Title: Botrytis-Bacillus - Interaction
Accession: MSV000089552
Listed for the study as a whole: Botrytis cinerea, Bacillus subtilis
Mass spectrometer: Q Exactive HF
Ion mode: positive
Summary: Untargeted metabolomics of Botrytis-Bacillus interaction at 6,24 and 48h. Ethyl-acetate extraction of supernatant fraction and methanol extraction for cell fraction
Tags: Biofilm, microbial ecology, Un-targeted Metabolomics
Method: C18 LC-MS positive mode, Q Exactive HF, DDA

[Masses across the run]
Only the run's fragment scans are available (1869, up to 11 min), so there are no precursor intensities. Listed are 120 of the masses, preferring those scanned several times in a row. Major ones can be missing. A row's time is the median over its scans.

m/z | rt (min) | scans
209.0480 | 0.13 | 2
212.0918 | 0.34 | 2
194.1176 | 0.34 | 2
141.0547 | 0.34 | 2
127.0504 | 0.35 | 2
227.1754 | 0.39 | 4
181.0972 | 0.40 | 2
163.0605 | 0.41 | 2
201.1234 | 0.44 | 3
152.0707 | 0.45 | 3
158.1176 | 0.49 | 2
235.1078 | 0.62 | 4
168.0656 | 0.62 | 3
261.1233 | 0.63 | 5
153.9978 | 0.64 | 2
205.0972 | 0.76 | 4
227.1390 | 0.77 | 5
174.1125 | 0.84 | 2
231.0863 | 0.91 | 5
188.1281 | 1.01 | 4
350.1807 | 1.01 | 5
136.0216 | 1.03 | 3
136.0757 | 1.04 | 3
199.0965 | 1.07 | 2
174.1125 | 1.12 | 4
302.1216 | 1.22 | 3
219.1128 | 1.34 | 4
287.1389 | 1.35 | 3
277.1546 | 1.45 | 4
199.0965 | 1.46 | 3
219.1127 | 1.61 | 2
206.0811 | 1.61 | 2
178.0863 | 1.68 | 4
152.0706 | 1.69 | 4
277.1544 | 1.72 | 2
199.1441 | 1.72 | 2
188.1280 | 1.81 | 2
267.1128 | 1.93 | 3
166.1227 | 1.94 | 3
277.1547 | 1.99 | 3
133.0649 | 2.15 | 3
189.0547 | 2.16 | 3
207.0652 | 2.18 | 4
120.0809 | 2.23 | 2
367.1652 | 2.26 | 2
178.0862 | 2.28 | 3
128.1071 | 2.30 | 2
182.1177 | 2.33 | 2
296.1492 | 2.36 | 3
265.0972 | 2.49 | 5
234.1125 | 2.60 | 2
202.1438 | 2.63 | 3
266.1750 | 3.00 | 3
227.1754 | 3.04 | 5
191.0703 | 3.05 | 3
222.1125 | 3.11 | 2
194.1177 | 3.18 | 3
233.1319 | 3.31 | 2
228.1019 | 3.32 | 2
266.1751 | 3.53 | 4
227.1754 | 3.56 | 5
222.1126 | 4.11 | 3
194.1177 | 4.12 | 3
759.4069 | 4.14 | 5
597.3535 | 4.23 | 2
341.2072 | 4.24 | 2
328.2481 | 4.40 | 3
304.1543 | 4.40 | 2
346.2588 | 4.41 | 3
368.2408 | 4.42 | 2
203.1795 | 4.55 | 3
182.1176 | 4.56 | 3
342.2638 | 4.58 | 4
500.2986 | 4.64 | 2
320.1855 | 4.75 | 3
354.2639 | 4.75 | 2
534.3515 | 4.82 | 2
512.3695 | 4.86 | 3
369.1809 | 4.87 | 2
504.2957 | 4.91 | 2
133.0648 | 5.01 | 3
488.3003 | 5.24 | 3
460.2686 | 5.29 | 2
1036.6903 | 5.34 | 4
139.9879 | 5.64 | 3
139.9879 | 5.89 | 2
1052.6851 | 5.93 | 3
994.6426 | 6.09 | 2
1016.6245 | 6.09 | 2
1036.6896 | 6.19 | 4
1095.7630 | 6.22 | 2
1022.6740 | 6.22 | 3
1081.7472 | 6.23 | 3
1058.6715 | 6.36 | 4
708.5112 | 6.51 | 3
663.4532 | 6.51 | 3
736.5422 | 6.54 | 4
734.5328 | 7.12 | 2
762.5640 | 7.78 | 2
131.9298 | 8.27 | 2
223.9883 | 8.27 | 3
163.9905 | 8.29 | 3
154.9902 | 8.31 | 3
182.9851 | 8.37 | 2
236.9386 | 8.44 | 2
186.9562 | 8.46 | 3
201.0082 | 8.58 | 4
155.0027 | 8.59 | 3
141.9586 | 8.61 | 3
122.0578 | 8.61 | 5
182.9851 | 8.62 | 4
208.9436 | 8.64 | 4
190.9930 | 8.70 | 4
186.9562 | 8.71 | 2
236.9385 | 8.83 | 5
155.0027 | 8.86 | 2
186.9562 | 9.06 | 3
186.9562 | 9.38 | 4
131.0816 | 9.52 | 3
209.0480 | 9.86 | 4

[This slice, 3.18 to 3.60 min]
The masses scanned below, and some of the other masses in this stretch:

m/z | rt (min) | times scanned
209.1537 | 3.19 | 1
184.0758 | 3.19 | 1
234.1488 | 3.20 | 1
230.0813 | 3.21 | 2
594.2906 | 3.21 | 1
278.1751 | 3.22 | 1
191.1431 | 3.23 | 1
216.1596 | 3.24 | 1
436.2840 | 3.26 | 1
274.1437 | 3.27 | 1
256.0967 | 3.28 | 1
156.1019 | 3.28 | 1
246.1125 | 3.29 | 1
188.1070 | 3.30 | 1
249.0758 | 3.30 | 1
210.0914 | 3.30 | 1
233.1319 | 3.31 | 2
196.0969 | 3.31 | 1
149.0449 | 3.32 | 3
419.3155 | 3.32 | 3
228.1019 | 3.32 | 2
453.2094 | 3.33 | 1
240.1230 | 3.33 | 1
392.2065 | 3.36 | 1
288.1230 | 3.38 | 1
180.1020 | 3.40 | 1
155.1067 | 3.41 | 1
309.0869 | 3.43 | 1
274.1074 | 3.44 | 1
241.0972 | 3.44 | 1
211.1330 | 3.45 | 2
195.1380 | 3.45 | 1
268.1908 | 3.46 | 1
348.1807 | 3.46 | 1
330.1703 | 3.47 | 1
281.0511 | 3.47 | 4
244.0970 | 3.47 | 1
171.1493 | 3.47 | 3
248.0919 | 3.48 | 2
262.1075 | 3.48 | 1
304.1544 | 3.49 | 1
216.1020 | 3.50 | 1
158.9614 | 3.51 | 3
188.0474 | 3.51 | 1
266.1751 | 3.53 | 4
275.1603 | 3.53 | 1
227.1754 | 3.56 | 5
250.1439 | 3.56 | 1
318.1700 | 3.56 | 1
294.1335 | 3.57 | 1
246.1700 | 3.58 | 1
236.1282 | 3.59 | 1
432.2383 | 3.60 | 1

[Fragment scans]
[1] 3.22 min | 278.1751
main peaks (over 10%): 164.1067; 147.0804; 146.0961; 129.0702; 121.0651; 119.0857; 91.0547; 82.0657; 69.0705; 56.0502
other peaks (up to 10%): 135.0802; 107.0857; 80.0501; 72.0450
Composition C16H24NO3+; not identified further.
Peak formulas, by exact mass: 164.1067: C10H14NO+; 147.0804: C10H11O+; 146.0961: C10H12N+; 135.0802: C9H11O+; 129.0702: C10H9+; 121.0651: C8H9O+; 119.0857: C9H11+; 107.0857: C8H11+; 91.0547: C7H7+; 82.0657: C5H8N+; 80.0501: C5H6N+; 72.0450: C3H6NO+; 69.0705: C5H9+; 56.0502: C3H6N+

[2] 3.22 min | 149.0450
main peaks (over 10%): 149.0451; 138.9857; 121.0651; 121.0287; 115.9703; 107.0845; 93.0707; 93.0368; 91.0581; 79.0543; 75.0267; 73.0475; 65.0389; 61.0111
Low-mass fragments fit 79.0543 C6H7+.

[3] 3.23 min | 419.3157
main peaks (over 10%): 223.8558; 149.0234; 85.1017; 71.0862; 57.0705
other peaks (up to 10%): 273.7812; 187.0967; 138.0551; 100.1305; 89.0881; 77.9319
Ion C26H43O4+, likely [M+H]+ of C26H42O4; structure open.
Peak formulas, by exact mass: 187.0967: C9H15O4+; 149.0234: C8H5O3+; 85.1017: C6H13+; 71.0862: C5H11+; 57.0705: C4H9+

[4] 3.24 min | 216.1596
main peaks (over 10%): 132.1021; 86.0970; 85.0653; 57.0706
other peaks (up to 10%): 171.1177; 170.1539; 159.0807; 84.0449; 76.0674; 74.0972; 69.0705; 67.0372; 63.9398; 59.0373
Ion C11H22NO3+, likely [M+H]+ of C11H21NO3; structure open.
Peak formulas, by exact mass: 132.1021: C6H14NO2+; 86.0970: C5H12N+; 85.0653: C5H9O+; 69.0705: C5H9+; 57.0706: C4H9+
Ranked candidates for C11H21NO3 [M+H]+: 4-methyl-2-(3-methylbutanoylamino)pentanoic acid, CC(C)CC(=O)NC(CC(C)C)C(=O)O (in silico) (5%); 4-methyl-2-(2-methylbutanoylamino)pentanoic acid, CCC(C)C(=O)NC(CC(C)C)C(=O)O (5%); something else (90%)

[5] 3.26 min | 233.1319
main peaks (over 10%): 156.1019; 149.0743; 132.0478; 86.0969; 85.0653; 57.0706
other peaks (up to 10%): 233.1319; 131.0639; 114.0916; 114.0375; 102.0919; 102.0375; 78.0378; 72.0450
Ion C10H21N2O2S+, likely [M+H]+ of C10H20N2O2S; structure open. Likely class: Carboxylic acids and derivatives.
Peak formulas, by exact mass: 233.1319: C10H21N2O2S+ (precursor); 156.1019: C8H14NO2+; 149.0743: C5H13N2OS+; 132.0478: C5H10NOS+; 131.0639: C5H11N2S+; 114.0916: C6H12NO+; 114.0375: C5H8NS+; 102.0375: C4H8NS+; 86.0969: C5H12N+; 85.0653: C5H9O+; 78.0378: C2H8NS+; 72.0450: C3H6NO+; 57.0706: C4H9+
Ranked candidates for C10H20N2O2S [M+H]+: CCC(C)C(=O)NCCC(=O)NCCS (in silico) (15%); something else (85%)

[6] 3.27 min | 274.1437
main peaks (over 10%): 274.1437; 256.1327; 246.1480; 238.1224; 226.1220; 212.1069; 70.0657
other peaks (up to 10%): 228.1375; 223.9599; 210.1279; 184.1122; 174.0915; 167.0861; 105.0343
Composition C16H20NO3+; not identified further.
Peak formulas, by exact mass: 274.1437: C16H20NO3+ (precursor); 238.1224: C16H16NO+; 212.1069: C14H14NO+; 210.1279: C15H16N+; 184.1122: C13H14N+; 174.0915: C11H12NO+; 167.0861: C13H11+; 105.0343: C7H5O+; 70.0657: C4H8N+

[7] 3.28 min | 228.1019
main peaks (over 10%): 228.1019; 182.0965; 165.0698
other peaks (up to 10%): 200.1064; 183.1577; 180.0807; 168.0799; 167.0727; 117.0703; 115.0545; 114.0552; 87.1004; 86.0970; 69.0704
Composition C14H14NO2+; not identified further.
Peak formulas, by exact mass: 228.1019: C14H14NO2+ (precursor); 182.0965: C13H12N+; 180.0807: C13H10N+; 165.0698: C13H9+; 114.0552: C5H8NO2+

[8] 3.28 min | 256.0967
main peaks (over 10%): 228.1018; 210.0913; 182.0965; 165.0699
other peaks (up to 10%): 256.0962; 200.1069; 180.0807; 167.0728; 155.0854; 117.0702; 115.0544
Ion C15H14NO3+, likely [M+H]+ of C15H13NO3; structure open.
Peak formulas, by exact mass: 256.0962: C15H14NO3+ (precursor); 228.1018: C14H14NO2+; 210.0913: C14H12NO+; 182.0965: C13H12N+; 180.0807: C13H10N+; 165.0699: C13H9+
Ranked candidates for C15H13NO3 [M+H]+: O=Cc1ccc2n1C(Cc1ccccc1)C(=O)OC2 (16%); something else (84%)

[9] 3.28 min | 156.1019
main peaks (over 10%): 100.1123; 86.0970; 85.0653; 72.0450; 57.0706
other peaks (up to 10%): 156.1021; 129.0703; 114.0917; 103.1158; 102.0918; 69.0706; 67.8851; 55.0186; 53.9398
Composition C8H14NO2+; not identified further. Possibly formed in the source.
Peak formulas, by exact mass: 156.1021: C8H14NO2+ (precursor); 114.0917: C6H12NO+; 102.0918: C5H12NO+; 100.1123: C6H14N+; 86.0970: C5H12N+; 85.0653: C5H9O+; 72.0450: C3H6NO+; 57.0706: C4H9+

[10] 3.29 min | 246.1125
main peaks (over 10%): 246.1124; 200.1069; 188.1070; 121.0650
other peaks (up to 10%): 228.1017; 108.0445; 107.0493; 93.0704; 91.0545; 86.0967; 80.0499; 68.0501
Composition C14H16NO3+; not identified further.
Peak formulas, by exact mass: 246.1124: C14H16NO3+ (precursor); 228.1017: C14H14NO2+; 200.1069: C13H14NO+; 188.1070: C12H14NO+; 121.0650: C8H9O+; 93.0704: C7H9+; 80.0499: C5H6N+

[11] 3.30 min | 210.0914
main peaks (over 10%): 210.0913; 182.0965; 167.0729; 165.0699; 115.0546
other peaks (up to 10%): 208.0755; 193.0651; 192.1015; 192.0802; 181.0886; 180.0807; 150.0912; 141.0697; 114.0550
Composition C14H12NO+; not identified further.
Peak formulas, by exact mass: 210.0913: C14H12NO+ (precursor); 193.0651: C14H9O+; 182.0965: C13H12N+; 181.0886: C13H11N+•; 180.0807: C13H10N+; 167.0729: C12H9N+•; 165.0699: C13H9+; 141.0697: C11H9+; 115.0546: C9H7+

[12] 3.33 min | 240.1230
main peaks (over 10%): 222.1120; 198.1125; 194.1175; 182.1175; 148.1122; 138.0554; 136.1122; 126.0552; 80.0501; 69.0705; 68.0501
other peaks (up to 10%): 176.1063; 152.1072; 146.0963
Ion C12H18NO4+, likely [M+H]+ of C12H17NO4; structure open. Likely class: Carboxylic acids and derivatives.
Peak formulas, by exact mass: 222.1120: C12H16NO3+; 198.1125: C10H16NO3+; 194.1175: C11H16NO2+; 182.1175: C10H16NO2+; 152.1072: C9H14NO+; 148.1122: C10H14N+; 146.0963: C10H12N+; 138.0554: C7H8NO2+; 136.1122: C9H14N+; 126.0552: C6H8NO2+; 80.0501: C5H6N+; 69.0705: C5H9+; 68.0501: C4H6N+
Ranked candidates for C12H17NO4 [M+H]+: 2-[2-(2-hydroxyacetyl)pyrrol-1-yl]-3-methylpentanoic acid, CCC(C)C(C(=O)O)n1cccc1C(=O)CO (12%); something else (88%)

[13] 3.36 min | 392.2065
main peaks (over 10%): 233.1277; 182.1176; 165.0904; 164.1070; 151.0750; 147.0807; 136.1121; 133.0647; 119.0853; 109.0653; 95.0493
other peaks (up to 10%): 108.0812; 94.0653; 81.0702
Best ion formula, uncertain: C21H30NO6+.
Peak formulas, by exact mass: 182.1176: C10H16NO2+; 165.0904: C10H13O2+; 164.1070: C10H14NO+; 151.0750: C9H11O2+; 147.0807: C10H11O+; 136.1121: C9H14N+; 133.0647: C9H9O+; 119.0853: C9H11+; 109.0653: C7H9O+; 108.0812: C7H10N+; 95.0493: C6H7O+; 94.0653: C6H8N+; 81.0702: C6H9+

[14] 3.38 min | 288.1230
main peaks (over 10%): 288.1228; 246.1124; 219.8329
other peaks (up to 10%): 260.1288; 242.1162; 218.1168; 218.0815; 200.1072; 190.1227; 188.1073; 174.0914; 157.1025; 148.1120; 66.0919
Ion C16H18NO4+, likely [M+H]+ of C16H17NO4; structure open.
Peak formulas, by exact mass: 288.1228: C16H18NO4+ (precursor); 260.1288: C15H18NO3+; 246.1124: C14H16NO3+; 218.0815: C12H12NO3+; 200.1072: C13H14NO+; 190.1227: C12H16NO+; 188.1073: C12H14NO+; 174.0914: C11H12NO+; 157.1025: C12H13+; 148.1120: C10H14N+

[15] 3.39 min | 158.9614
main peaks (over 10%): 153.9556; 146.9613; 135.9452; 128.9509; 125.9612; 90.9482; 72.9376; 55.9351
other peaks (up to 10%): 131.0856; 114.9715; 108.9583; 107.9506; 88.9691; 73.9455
Likely salt cluster ion.

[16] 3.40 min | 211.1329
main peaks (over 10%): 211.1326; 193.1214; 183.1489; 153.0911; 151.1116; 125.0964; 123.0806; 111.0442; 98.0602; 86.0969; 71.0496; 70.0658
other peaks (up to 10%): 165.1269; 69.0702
Losses from the precursor: C2H4O2 to 151.1116. Low-mass fragments fit 125.0964 C8H13O+, 123.0806 C8H11O+, 111.0442 C6H7O2+, 86.0969 C5H12N+, 71.0496 C4H7O+, 69.0702 C5H9+.

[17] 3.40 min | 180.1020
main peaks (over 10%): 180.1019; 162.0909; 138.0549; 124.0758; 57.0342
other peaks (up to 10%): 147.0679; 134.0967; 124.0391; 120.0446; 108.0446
Ion C10H14NO2+, likely [M+H]+ of C10H13NO2; structure open.
Peak formulas, by exact mass: 180.1019: C10H14NO2+ (precursor); 162.0909: C10H12NO+; 138.0549: C7H8NO2+; 134.0967: C9H12N+; 124.0758: C7H10NO+; 57.0342: C3H5O+

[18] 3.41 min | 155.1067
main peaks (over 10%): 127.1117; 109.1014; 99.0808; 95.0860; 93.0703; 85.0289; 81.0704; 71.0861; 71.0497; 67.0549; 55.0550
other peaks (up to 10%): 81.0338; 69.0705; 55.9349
Composition C9H15O2+; not identified further.
Peak formulas, by exact mass: 127.1117: C8H15O+; 109.1014: C8H13+; 99.0808: C6H11O+; 95.0860: C7H11+; 93.0703: C7H9+; 85.0289: C4H5O2+; 81.0704: C6H9+; 81.0338: C5H5O+; 71.0861: C5H11+; 71.0497: C4H7O+; 69.0705: C5H9+; 67.0549: C5H7+; 55.0550: C4H7+
Ranked candidates: 5-pentyl-3H-furan-2-one, CCCCCC1=CCC(=O)O1 as [M+H]+ (10%); 4-oxononanoic acid, CCCCCC(=O)CCC(=O)O as [M+H-H2O]+ (6%); something else (84%)

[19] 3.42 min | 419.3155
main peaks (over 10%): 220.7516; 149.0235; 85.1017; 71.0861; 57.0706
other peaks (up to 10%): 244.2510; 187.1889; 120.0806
Ion C26H43O4+, likely [M+H]+ of C26H42O4; structure open.
Peak formulas, by exact mass: 149.0235: C8H5O3+; 85.1017: C6H13+; 71.0861: C5H11+; 57.0706: C4H9+

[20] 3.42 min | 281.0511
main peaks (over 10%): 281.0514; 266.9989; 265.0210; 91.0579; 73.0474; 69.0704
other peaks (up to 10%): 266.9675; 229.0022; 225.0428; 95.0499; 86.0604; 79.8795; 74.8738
Likely siloxane background ion.

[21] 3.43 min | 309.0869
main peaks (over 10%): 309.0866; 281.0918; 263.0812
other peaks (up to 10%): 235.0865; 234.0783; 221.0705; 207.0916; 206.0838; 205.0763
[M+H]+ of C17H12N2O4, probably Flazin, O=C(O)c1cc2c([nH]c3ccccc32)c(-c2ccc(CO)o2)n1.
Peak formulas, by exact mass: 309.0866: C17H13N2O4+ (precursor); 281.0918: C16H13N2O3+; 263.0812: C16H11N2O2+
Ranked candidates for C17H12N2O4 [M+H]+: Flazin, O=C(O)c1cc2c([nH]c3ccccc32)c(-c2ccc(CO)o2)n1 (76%); something else (24%)

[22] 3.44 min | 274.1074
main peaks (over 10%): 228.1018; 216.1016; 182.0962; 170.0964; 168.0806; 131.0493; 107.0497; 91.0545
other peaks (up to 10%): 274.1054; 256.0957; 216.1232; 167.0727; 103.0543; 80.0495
Ion C15H16NO4+, likely [M+H]+ of C15H15NO4; structure open.
Peak formulas, by exact mass: 274.1054: C15H16NO4+ (precursor); 228.1018: C14H14NO2+; 216.1016: C13H14NO2+; 182.0962: C13H12N+; 170.0964: C12H12N+; 168.0806: C12H10N+; 131.0493: C9H7O+; 107.0497: C7H7O+; 103.0543: C8H7+; 91.0545: C7H7+; 80.0495: C5H6N+
Ranked candidates for C15H15NO4 [M+H]+: O=C(CO)c1cccn1C(Cc1ccccc1)C(=O)O (in silico) (13%); something else (87%)

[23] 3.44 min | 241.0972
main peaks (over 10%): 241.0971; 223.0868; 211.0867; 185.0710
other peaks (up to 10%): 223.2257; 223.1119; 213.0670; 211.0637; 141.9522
Ion C14H13N2O2+, likely [M+H]+ of C14H12N2O2; structure open.
Peak formulas, by exact mass: 241.0971: C14H13N2O2+ (precursor); 223.0868: C14H11N2O+; 213.0670: C12H9N2O2+; 211.0867: C13H11N2O+; 185.0710: C11H9N2O+
Ranked candidates for C14H12N2O2 [M+H]+: 3-hydroxy-1-(9H-pyrido[3,4-b]indol-1-yl)propan-1-one, O=C(CCO)c1nccc2c1[nH]c1ccccc12 (in silico) (21%); something else (79%)

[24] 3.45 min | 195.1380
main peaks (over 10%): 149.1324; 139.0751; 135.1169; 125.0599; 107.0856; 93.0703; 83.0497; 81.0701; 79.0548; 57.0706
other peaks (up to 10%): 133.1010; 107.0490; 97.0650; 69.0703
Composition C12H19O2+; not identified further.
Peak formulas, by exact mass: 149.1324: C11H17+; 139.0751: C8H11O2+; 135.1169: C10H15+; 133.1010: C10H13+; 125.0599: C7H9O2+; 107.0856: C8H11+; 107.0490: C7H7O+; 97.0650: C6H9O+; 93.0703: C7H9+; 83.0497: C5H7O+; 81.0701: C6H9+; 79.0548: C6H7+; 69.0703: C5H9+; 57.0706: C4H9+

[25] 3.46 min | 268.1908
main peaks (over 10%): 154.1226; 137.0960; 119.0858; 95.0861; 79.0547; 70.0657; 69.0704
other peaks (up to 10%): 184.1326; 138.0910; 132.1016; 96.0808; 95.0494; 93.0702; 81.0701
Composition C15H26NO3+; not identified further.
Peak formulas, by exact mass: 184.1326: C10H18NO2+; 154.1226: C9H16NO+; 138.0910: C8H12NO+; 137.0960: C9H13O+; 132.1016: C6H14NO2+; 119.0858: C9H11+; 96.0808: C6H10N+; 95.0861: C7H11+; 95.0494: C6H7O+; 93.0702: C7H9+; 81.0701: C6H9+; 79.0547: C6H7+; 70.0657: C4H8N+; 69.0704: C5H9+

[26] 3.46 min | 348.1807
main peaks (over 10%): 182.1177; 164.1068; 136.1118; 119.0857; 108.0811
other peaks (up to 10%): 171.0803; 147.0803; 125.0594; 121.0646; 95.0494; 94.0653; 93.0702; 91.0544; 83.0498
Composition C19H26NO5+; not identified further.
Peak formulas, by exact mass: 182.1177: C10H16NO2+; 171.0803: C12H11O+; 164.1068: C10H14NO+; 147.0803: C10H11O+; 136.1118: C9H14N+; 125.0594: C7H9O2+; 121.0646: C8H9O+; 119.0857: C9H11+; 108.0811: C7H10N+; 95.0494: C6H7O+; 94.0653: C6H8N+; 93.0702: C7H9+; 91.0544: C7H7+; 83.0498: C5H7O+

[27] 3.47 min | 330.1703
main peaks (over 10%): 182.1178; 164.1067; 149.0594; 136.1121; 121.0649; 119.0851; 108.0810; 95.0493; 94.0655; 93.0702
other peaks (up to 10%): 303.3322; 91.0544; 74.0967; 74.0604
Composition C19H24NO4+; not identified further.
Peak formulas, by exact mass: 182.1178: C10H16NO2+; 164.1067: C10H14NO+; 149.0594: C9H9O2+; 136.1121: C9H14N+; 121.0649: C8H9O+; 119.0851: C9H11+; 108.0810: C7H10N+; 95.0493: C6H7O+; 94.0655: C6H8N+; 93.0702: C7H9+; 91.0544: C7H7+; 74.0967: C4H12N+; 74.0604: C3H8NO+

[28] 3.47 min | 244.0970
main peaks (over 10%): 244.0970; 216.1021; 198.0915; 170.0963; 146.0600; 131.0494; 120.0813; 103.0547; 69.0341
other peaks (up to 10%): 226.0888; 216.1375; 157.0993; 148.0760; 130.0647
Composition C14H14NO3+; not identified further.
Peak formulas, by exact mass: 244.0970: C14H14NO3+ (precursor); 216.1021: C13H14NO2+; 198.0915: C13H12NO+; 170.0963: C12H12N+; 148.0760: C9H10NO+; 146.0600: C9H8NO+; 131.0494: C9H7O+; 130.0647: C9H8N+; 120.0813: C8H10N+; 103.0547: C8H7+; 69.0341: C4H5O+

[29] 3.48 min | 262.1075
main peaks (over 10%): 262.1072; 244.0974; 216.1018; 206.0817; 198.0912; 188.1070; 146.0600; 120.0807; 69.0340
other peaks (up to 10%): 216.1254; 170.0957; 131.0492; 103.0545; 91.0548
Composition C14H16NO4+; not identified further.
Peak formulas, by exact mass: 262.1072: C14H16NO4+ (precursor); 244.0974: C14H14NO3+; 216.1018: C13H14NO2+; 206.0817: C11H12NO3+; 198.0912: C13H12NO+; 188.1070: C12H14NO+; 146.0600: C9H8NO+; 131.0492: C9H7O+; 120.0807: C8H10N+; 103.0545: C8H7+; 91.0548: C7H7+; 69.0340: C4H5O+
Ranked candidates for C14H15NO4 [M+H]+: CC1CC(=O)N(C(Cc2ccccc2)C(=O)O)C1=O (23%); something else (77%)

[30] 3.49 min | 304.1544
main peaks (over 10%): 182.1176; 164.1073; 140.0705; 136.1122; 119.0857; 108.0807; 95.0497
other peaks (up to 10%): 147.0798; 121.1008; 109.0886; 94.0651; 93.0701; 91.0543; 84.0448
Composition C17H22NO4+; not identified further.
Peak formulas, by exact mass: 182.1176: C10H16NO2+; 164.1073: C10H14NO+; 147.0798: C10H11O+; 140.0705: C7H10NO2+; 136.1122: C9H14N+; 121.1008: C9H13+; 119.0857: C9H11+; 108.0807: C7H10N+; 95.0497: C6H7O+; 94.0651: C6H8N+; 93.0701: C7H9+; 91.0543: C7H7+; 84.0448: C4H6NO+

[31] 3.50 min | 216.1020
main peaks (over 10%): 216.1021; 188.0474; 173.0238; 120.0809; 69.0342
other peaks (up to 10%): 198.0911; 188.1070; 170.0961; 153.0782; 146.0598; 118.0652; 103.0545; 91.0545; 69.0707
Best ion formula, uncertain: C13H14NO2+. Much of the strong signal is not assigned to this ion.

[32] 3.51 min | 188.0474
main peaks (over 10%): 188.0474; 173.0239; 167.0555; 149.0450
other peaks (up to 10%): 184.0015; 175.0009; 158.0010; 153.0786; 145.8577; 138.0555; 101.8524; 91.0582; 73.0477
Likely siloxane background ion.

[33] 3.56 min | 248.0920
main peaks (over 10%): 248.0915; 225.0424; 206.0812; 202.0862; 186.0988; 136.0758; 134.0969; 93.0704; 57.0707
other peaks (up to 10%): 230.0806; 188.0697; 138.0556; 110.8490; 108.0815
Composition C13H14NO4+; not identified further.
Peak formulas, by exact mass: 248.0915: C13H14NO4+ (precursor); 206.0812: C11H12NO3+; 202.0862: C12H12NO2+; 138.0556: C7H8NO2+; 136.0758: C8H10NO+; 134.0969: C9H12N+; 108.0815: C7H10N+; 93.0704: C7H9+; 57.0707: C4H9+

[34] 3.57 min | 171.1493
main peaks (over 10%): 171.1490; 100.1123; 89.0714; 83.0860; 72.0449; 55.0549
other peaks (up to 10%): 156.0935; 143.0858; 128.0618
Ion C9H19N2O+, likely [M+H]+ of C9H18N2O; structure open.
Peak formulas, by exact mass: 171.1490: C9H19N2O+ (precursor); 100.1123: C6H14N+; 89.0714: C3H9N2O+; 83.0860: C6H11+; 72.0449: C3H6NO+; 55.0549: C4H7+
Ranked candidates for C9H18N2O [M+H]+: 3-Cyclohexyl-1,1-dimethylurea, CN(C)C(=O)NC1CCCCC1 (28%); something else (72%)

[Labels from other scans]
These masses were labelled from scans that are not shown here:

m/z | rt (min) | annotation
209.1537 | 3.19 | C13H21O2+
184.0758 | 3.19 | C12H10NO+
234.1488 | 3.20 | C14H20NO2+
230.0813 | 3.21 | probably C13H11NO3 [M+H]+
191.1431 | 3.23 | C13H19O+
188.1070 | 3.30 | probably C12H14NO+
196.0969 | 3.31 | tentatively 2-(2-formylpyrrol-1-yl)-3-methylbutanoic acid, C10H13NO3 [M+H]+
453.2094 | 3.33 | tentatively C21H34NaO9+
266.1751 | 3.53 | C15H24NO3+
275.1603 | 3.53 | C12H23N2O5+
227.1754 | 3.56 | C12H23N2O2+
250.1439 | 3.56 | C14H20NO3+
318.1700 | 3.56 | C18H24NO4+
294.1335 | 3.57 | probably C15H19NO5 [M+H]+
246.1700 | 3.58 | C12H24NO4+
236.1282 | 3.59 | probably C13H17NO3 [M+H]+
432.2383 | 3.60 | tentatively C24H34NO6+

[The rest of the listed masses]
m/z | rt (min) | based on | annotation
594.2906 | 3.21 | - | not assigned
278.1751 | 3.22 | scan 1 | C16H24NO3+
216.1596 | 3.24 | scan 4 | probably C11H21NO3 [M+H]+
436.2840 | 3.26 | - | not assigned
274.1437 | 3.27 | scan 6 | C16H20NO3+
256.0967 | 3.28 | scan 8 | probably C15H13NO3 [M+H]+
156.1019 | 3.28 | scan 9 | C8H14NO2+
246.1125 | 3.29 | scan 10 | C14H16NO3+
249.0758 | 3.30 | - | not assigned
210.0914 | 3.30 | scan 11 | C14H12NO+
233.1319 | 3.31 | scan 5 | probably C10H20N2O2S [M+H]+
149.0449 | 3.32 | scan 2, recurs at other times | not assigned (perhaps background, or a peak's tail)
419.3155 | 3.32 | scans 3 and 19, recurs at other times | probably C26H42O4 [M+H]+ (perhaps background, or a peak's tail)
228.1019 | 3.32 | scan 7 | C14H14NO2+
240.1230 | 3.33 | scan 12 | probably C12H17NO4 [M+H]+
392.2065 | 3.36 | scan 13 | tentatively C21H30NO6+
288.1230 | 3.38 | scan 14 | probably C16H17NO4 [M+H]+
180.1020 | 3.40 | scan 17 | probably C10H13NO2 [M+H]+
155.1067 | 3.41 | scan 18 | C9H15O2+
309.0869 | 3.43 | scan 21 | likely Flazin, C17H12N2O4 [M+H]+
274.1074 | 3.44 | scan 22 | probably C15H15NO4 [M+H]+
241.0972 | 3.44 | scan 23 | probably C14H12N2O2 [M+H]+
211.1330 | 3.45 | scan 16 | not assigned
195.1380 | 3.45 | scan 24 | C12H19O2+
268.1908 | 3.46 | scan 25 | C15H26NO3+
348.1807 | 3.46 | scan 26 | C19H26NO5+
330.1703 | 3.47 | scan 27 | C19H24NO4+
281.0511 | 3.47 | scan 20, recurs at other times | probably a siloxane background ion (perhaps background, or a peak's tail)
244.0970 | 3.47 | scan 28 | C14H14NO3+
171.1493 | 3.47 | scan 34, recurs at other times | probably C9H18N2O [M+H]+ (perhaps background, or a peak's tail)
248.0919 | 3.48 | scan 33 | C13H14NO4+
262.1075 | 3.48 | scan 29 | C14H16NO4+
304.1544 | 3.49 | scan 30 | C17H22NO4+
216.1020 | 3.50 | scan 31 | tentatively C13H14NO2+ (the spectrum may be mixed)
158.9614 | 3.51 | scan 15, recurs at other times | probably a salt cluster ion (perhaps background, or a peak's tail)
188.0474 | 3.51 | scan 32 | probably a siloxane background ion